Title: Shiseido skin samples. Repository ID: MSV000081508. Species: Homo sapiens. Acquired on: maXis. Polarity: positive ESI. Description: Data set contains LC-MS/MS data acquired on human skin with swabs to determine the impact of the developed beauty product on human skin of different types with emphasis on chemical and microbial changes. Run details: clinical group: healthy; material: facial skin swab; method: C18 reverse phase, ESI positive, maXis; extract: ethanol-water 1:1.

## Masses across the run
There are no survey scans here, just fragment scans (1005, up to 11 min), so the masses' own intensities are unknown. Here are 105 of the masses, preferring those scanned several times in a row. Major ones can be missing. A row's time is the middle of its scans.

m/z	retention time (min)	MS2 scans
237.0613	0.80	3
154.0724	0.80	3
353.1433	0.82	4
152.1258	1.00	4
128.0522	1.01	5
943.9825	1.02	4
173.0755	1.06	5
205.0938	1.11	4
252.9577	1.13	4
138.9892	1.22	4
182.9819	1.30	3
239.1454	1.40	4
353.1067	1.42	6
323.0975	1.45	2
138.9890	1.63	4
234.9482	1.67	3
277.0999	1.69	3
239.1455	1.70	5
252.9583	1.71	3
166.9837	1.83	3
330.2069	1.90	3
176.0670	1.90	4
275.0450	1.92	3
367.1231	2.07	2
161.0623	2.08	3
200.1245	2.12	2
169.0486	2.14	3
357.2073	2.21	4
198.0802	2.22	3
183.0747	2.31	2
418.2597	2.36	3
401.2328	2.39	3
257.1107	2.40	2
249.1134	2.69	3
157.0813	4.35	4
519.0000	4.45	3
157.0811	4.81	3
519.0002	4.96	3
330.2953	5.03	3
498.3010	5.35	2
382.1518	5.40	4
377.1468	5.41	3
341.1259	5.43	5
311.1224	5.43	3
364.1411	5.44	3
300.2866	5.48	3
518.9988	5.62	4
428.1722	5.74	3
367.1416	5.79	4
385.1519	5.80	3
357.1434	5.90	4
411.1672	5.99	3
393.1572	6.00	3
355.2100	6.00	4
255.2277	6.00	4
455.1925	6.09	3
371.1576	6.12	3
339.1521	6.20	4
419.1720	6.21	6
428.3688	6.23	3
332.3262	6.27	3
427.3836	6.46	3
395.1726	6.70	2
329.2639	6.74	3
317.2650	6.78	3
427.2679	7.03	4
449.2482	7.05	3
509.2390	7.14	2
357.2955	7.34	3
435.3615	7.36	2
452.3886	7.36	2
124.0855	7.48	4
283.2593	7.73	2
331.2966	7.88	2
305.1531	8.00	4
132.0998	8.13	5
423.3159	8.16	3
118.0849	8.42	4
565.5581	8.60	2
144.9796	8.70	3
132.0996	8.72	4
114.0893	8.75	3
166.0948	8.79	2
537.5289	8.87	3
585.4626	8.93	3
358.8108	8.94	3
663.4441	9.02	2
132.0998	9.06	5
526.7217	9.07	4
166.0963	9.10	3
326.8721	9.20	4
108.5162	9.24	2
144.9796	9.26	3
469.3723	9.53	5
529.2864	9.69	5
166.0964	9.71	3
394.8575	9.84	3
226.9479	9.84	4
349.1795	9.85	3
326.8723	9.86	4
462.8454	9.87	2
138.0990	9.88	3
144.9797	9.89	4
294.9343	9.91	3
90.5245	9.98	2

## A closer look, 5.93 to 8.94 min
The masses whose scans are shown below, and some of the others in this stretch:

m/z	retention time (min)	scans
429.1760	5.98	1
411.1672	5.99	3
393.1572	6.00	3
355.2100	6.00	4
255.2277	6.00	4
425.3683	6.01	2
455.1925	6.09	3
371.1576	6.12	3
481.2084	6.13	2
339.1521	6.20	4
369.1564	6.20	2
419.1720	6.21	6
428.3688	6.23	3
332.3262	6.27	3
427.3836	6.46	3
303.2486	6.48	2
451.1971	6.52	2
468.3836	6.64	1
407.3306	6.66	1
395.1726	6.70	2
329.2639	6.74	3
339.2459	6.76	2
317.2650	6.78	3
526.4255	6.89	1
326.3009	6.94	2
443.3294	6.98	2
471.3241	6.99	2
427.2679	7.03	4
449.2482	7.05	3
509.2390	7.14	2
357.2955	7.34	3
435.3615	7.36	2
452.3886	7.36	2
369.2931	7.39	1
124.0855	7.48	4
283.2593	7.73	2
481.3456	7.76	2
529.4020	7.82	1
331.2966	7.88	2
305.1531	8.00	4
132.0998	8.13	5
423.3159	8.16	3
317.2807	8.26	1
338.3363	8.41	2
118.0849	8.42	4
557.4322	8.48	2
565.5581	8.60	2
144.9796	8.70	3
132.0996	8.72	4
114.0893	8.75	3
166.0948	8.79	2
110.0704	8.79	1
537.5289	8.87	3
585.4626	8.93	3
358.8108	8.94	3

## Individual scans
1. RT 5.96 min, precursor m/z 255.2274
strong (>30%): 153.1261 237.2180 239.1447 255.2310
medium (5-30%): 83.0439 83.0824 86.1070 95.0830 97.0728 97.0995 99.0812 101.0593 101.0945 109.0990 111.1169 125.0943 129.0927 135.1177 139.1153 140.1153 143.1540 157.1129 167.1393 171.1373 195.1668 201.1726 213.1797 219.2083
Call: Precursor loses H2O to 237.2180, 2 H2O to 219.2083, C3H6 to 213.1797. Fragments with one fitting formula: 97.0995 C7H13+. No formula scored well. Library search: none.

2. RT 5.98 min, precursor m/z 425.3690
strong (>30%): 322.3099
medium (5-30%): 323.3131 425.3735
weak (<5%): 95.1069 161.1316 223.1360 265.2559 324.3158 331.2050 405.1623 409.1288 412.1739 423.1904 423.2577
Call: [M+H]+ of C25H48N2O3; a weak lead is CCCCCCCCC=CCCCCCCCC(=O)NCCC[N+](C)(C)CC(=O)[O-] or something close to it.
Peaks:
  m/z 322.3099 C21H40NO+
  m/z 425.3735 precursor

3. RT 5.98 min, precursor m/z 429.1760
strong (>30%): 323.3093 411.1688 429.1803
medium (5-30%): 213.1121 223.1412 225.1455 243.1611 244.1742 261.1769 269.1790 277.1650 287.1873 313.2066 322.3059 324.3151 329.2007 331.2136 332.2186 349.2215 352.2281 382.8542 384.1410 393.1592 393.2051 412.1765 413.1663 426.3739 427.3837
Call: Precursor loses H2O to 411.1688, SO3 to 349.2215. No formula scored well. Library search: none.

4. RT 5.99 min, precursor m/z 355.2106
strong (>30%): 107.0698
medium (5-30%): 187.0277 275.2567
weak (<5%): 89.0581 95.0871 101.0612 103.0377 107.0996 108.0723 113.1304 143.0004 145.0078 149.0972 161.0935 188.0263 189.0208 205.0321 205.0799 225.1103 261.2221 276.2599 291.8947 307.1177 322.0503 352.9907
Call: [M+H]+ of C16H34O6S; probably 2-(2-dodecoxyethoxy)ethyl hydrogen sulfate, CCCCCCCCCCCCOCCOCCOS(=O)(=O)O or a near isomer. Class: Organic sulfuric acids and derivatives.
Peaks:
  m/z 89.0581 C4H9O2+
  m/z 107.0698 C4H11O3+
  m/z 187.0277 C4H11O6S+
  m/z 275.2567 C16H35O3+ (loss of SO3)

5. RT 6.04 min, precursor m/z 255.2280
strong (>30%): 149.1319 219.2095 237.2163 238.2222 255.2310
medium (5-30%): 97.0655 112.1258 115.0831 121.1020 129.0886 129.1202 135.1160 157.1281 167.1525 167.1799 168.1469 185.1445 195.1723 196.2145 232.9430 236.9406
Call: Precursor loses H2O to 237.2163. No formula scored well. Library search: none.

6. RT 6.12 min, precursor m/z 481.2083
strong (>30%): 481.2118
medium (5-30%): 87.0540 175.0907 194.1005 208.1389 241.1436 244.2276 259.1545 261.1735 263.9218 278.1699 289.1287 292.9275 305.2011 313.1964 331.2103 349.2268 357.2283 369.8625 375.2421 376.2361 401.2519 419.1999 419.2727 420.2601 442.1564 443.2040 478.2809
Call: Precursor loses SO3 to 401.2519. Fragments with one fitting formula: 87.0540 C3H7N2O+. No formula scored well. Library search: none.

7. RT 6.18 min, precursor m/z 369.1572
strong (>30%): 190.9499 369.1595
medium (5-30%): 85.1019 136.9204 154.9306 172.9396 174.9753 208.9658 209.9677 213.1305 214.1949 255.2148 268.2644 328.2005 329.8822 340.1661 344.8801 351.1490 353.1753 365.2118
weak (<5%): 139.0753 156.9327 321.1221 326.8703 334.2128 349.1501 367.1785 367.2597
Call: Precursor loses H2O to 351.1490, HF to 349.1501. Fragments with one fitting formula: 85.1019 C6H13+. No formula scored well. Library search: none.

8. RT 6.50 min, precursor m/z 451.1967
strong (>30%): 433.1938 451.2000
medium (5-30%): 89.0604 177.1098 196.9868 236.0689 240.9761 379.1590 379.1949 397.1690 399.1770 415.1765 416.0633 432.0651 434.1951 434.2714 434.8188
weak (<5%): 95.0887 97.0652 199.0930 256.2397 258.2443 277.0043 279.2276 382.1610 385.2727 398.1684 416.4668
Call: Precursor loses 2 H2O to 415.1765. Fragments with one fitting formula: 89.0604 C4H9O2+. No formula scored well. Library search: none.

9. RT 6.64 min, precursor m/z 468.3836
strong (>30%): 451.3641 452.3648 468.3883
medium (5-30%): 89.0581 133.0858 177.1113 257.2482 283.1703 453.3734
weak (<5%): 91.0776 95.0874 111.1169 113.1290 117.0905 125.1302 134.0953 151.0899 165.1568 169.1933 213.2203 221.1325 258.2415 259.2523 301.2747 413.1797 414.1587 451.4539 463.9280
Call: [M+NH4]+ of C24H50O7; a weak lead is Hexaethylene glycol monododecyl ether, CCCCCCCCCCCCOCCOCCOCCOCCOCCOCCO or something close to it. Class: Organooxygen compounds.
Peaks:
  m/z 257.2482 C16H33O2+
  m/z 451.3641 C24H51O7+ (loss of NH3)
  m/z 468.3883 precursor

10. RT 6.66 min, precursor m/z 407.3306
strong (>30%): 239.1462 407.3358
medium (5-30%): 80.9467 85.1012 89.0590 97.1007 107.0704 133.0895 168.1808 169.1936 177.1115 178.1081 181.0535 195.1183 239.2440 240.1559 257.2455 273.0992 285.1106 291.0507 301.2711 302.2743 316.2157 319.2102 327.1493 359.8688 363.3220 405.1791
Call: Fragments with one fitting formula: 169.1936 C12H25+, 97.1007 C7H13+, 89.0590 C4H9O2+, 85.1012 C6H13+. Often a marker: 89.0590 (polyethylene glycol unit); isomers are possible. No formula scored well. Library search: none.

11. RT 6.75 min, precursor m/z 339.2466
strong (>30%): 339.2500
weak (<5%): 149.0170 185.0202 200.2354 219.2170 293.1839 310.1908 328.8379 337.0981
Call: The ion is C18H36NaO4+. Another ion of the same compound would help confirm this.

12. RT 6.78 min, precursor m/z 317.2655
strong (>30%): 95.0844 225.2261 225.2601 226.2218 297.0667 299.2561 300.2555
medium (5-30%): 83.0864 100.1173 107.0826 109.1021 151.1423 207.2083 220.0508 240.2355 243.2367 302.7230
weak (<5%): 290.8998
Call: Tentatively the lipid MG 15:0 (C18H36O4, [M+H]+). Some main peaks are unassigned, so the spectrum may be mixed.

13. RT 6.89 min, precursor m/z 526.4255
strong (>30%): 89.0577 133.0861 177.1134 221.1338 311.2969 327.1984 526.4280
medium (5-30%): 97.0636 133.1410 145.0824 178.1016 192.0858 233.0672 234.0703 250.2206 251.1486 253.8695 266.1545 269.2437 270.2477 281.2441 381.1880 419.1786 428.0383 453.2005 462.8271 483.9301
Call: Best ion formula, uncertain: C34H56NO3+.

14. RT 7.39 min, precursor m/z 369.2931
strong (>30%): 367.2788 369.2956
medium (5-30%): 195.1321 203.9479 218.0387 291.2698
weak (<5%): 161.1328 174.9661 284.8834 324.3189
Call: Best ion formula, uncertain: C20H42NaO4+. Another ion of the same compound would help confirm this.

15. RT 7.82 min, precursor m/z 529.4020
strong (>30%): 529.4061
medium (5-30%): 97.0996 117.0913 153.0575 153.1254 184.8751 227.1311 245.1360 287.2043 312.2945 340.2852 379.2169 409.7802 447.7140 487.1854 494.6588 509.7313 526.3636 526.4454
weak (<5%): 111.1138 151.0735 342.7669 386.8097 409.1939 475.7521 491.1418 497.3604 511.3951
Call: Best ion formula, uncertain: C28H58NaO7+. Another ion of the same compound would help confirm this.

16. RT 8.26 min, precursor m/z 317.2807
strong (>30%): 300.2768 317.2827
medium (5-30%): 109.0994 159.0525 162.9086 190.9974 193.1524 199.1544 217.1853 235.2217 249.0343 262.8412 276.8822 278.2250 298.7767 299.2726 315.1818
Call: Best ion formula, uncertain: C22H37O+. A better scan would help confirm this. Some main peaks are unassigned, so the spectrum may be mixed.

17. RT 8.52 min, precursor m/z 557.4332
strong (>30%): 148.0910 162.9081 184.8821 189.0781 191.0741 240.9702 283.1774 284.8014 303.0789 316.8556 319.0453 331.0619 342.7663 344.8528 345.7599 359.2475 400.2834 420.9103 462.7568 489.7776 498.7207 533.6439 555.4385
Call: Best ion formula, uncertain: C30H62NaO7+. Another ion of the same compound would help confirm this.

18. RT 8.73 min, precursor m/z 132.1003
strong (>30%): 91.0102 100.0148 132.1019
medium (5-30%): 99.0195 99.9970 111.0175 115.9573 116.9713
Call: Best ion formula, uncertain: C6H14NO2+. A better scan would help confirm this. Some main peaks are unassigned, so the spectrum may be mixed.

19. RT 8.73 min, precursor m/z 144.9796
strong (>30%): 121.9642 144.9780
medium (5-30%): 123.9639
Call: Likely inorganic or metal-containing ion. A better scan would help confirm this.

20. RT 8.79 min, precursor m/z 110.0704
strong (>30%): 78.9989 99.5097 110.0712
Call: Best ion formula, uncertain: C5H8N3+. May be an in-source fragment.

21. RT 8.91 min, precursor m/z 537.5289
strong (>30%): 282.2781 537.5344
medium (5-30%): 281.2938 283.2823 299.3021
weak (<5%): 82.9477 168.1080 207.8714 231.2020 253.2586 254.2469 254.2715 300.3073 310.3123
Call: [M+H]+ of C34H68N2O2; a weak lead is N-[2-(hexadecanoylamino)ethyl]hexadecanamide, CCCCCCCCCCCCCCCC(=O)NCCNC(=O)CCCCCCCCCCCCCCC or something close to it.
Peaks:
  m/z 281.2938 C18H37N2+
  m/z 282.2781 C18H36NO+
  m/z 537.5344 precursor

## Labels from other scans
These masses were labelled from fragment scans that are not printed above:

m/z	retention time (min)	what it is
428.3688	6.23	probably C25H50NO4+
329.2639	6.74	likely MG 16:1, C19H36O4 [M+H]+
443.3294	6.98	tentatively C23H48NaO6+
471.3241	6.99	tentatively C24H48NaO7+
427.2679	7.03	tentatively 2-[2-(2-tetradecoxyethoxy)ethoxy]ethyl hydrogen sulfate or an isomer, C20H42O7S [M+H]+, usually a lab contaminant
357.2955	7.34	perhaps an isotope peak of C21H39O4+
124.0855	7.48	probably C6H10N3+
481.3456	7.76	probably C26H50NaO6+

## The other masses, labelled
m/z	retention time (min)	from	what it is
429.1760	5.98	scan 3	no label
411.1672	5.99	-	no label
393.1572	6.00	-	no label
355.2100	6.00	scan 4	likely 2-(2-dodecoxyethoxy)ethyl hydrogen sulfate or an isomer, C16H34O6S [M+H]+, usually a lab contaminant
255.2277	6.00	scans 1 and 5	no label
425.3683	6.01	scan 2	tentatively CCCCCCCCC=CCCCCCCCC(=O)NCCC[N+](C)(C)CC(=O)[O-] or an isomer, C25H48N2O3 [M+H]+, usually a lab contaminant
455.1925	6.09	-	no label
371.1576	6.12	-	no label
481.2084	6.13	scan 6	no label
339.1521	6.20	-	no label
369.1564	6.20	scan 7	no label
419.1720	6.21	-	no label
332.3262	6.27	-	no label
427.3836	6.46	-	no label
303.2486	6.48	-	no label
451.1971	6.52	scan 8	no label
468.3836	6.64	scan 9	tentatively Hexaethylene glycol monododecyl ether or an isomer, C24H50O7 [M+NH4]+, usually a lab contaminant
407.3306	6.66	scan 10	no label
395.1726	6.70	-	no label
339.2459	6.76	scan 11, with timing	probably [M+Na]+ of the molecule that gives 317.2650 (tentatively MG 15:0)
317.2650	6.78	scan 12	tentatively MG 15:0, C18H36O4 [M+H]+ (the spectrum may be mixed)
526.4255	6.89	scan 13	tentatively C34H56NO3+
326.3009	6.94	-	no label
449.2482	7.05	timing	probably [M+Na]+ of the molecule that gives 427.2679 (C20H42O7S), usually a lab contaminant
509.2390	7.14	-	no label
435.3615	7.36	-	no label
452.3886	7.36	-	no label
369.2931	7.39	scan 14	tentatively C20H42NaO4+
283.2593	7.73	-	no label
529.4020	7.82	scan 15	tentatively C28H58NaO7+
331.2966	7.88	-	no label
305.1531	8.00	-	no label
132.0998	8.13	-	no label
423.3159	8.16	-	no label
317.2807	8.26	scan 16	tentatively C22H37O+ (the spectrum may be mixed)
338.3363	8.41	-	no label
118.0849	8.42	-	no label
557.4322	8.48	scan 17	tentatively C30H62NaO7+
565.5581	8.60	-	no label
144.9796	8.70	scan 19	probably an inorganic or metal-containing ion
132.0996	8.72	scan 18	tentatively C6H14NO2+ (the spectrum may be mixed)
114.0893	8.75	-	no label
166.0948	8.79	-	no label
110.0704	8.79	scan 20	tentatively C5H8N3+
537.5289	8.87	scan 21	tentatively N-[2-(hexadecanoylamino)ethyl]hexadecanamide or an isomer, C34H68N2O2 [M+H]+, usually a lab contaminant
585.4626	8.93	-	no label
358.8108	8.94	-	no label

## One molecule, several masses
- At 6.78 min, 2 masses probably come from one molecule, tentatively MG 15:0 (C18H36O4): 317.2650 [M+H]+ and 339.2459 [M+Na]+.
- At 7.03 min, 2 masses probably come from one molecule, tentatively 2-[2-(2-tetradecoxyethoxy)ethoxy]ethyl hydrogen sulfate or an isomer (C20H42O7S), usually a lab contaminant: 427.2679 [M+H]+ and 449.2482 [M+Na]+.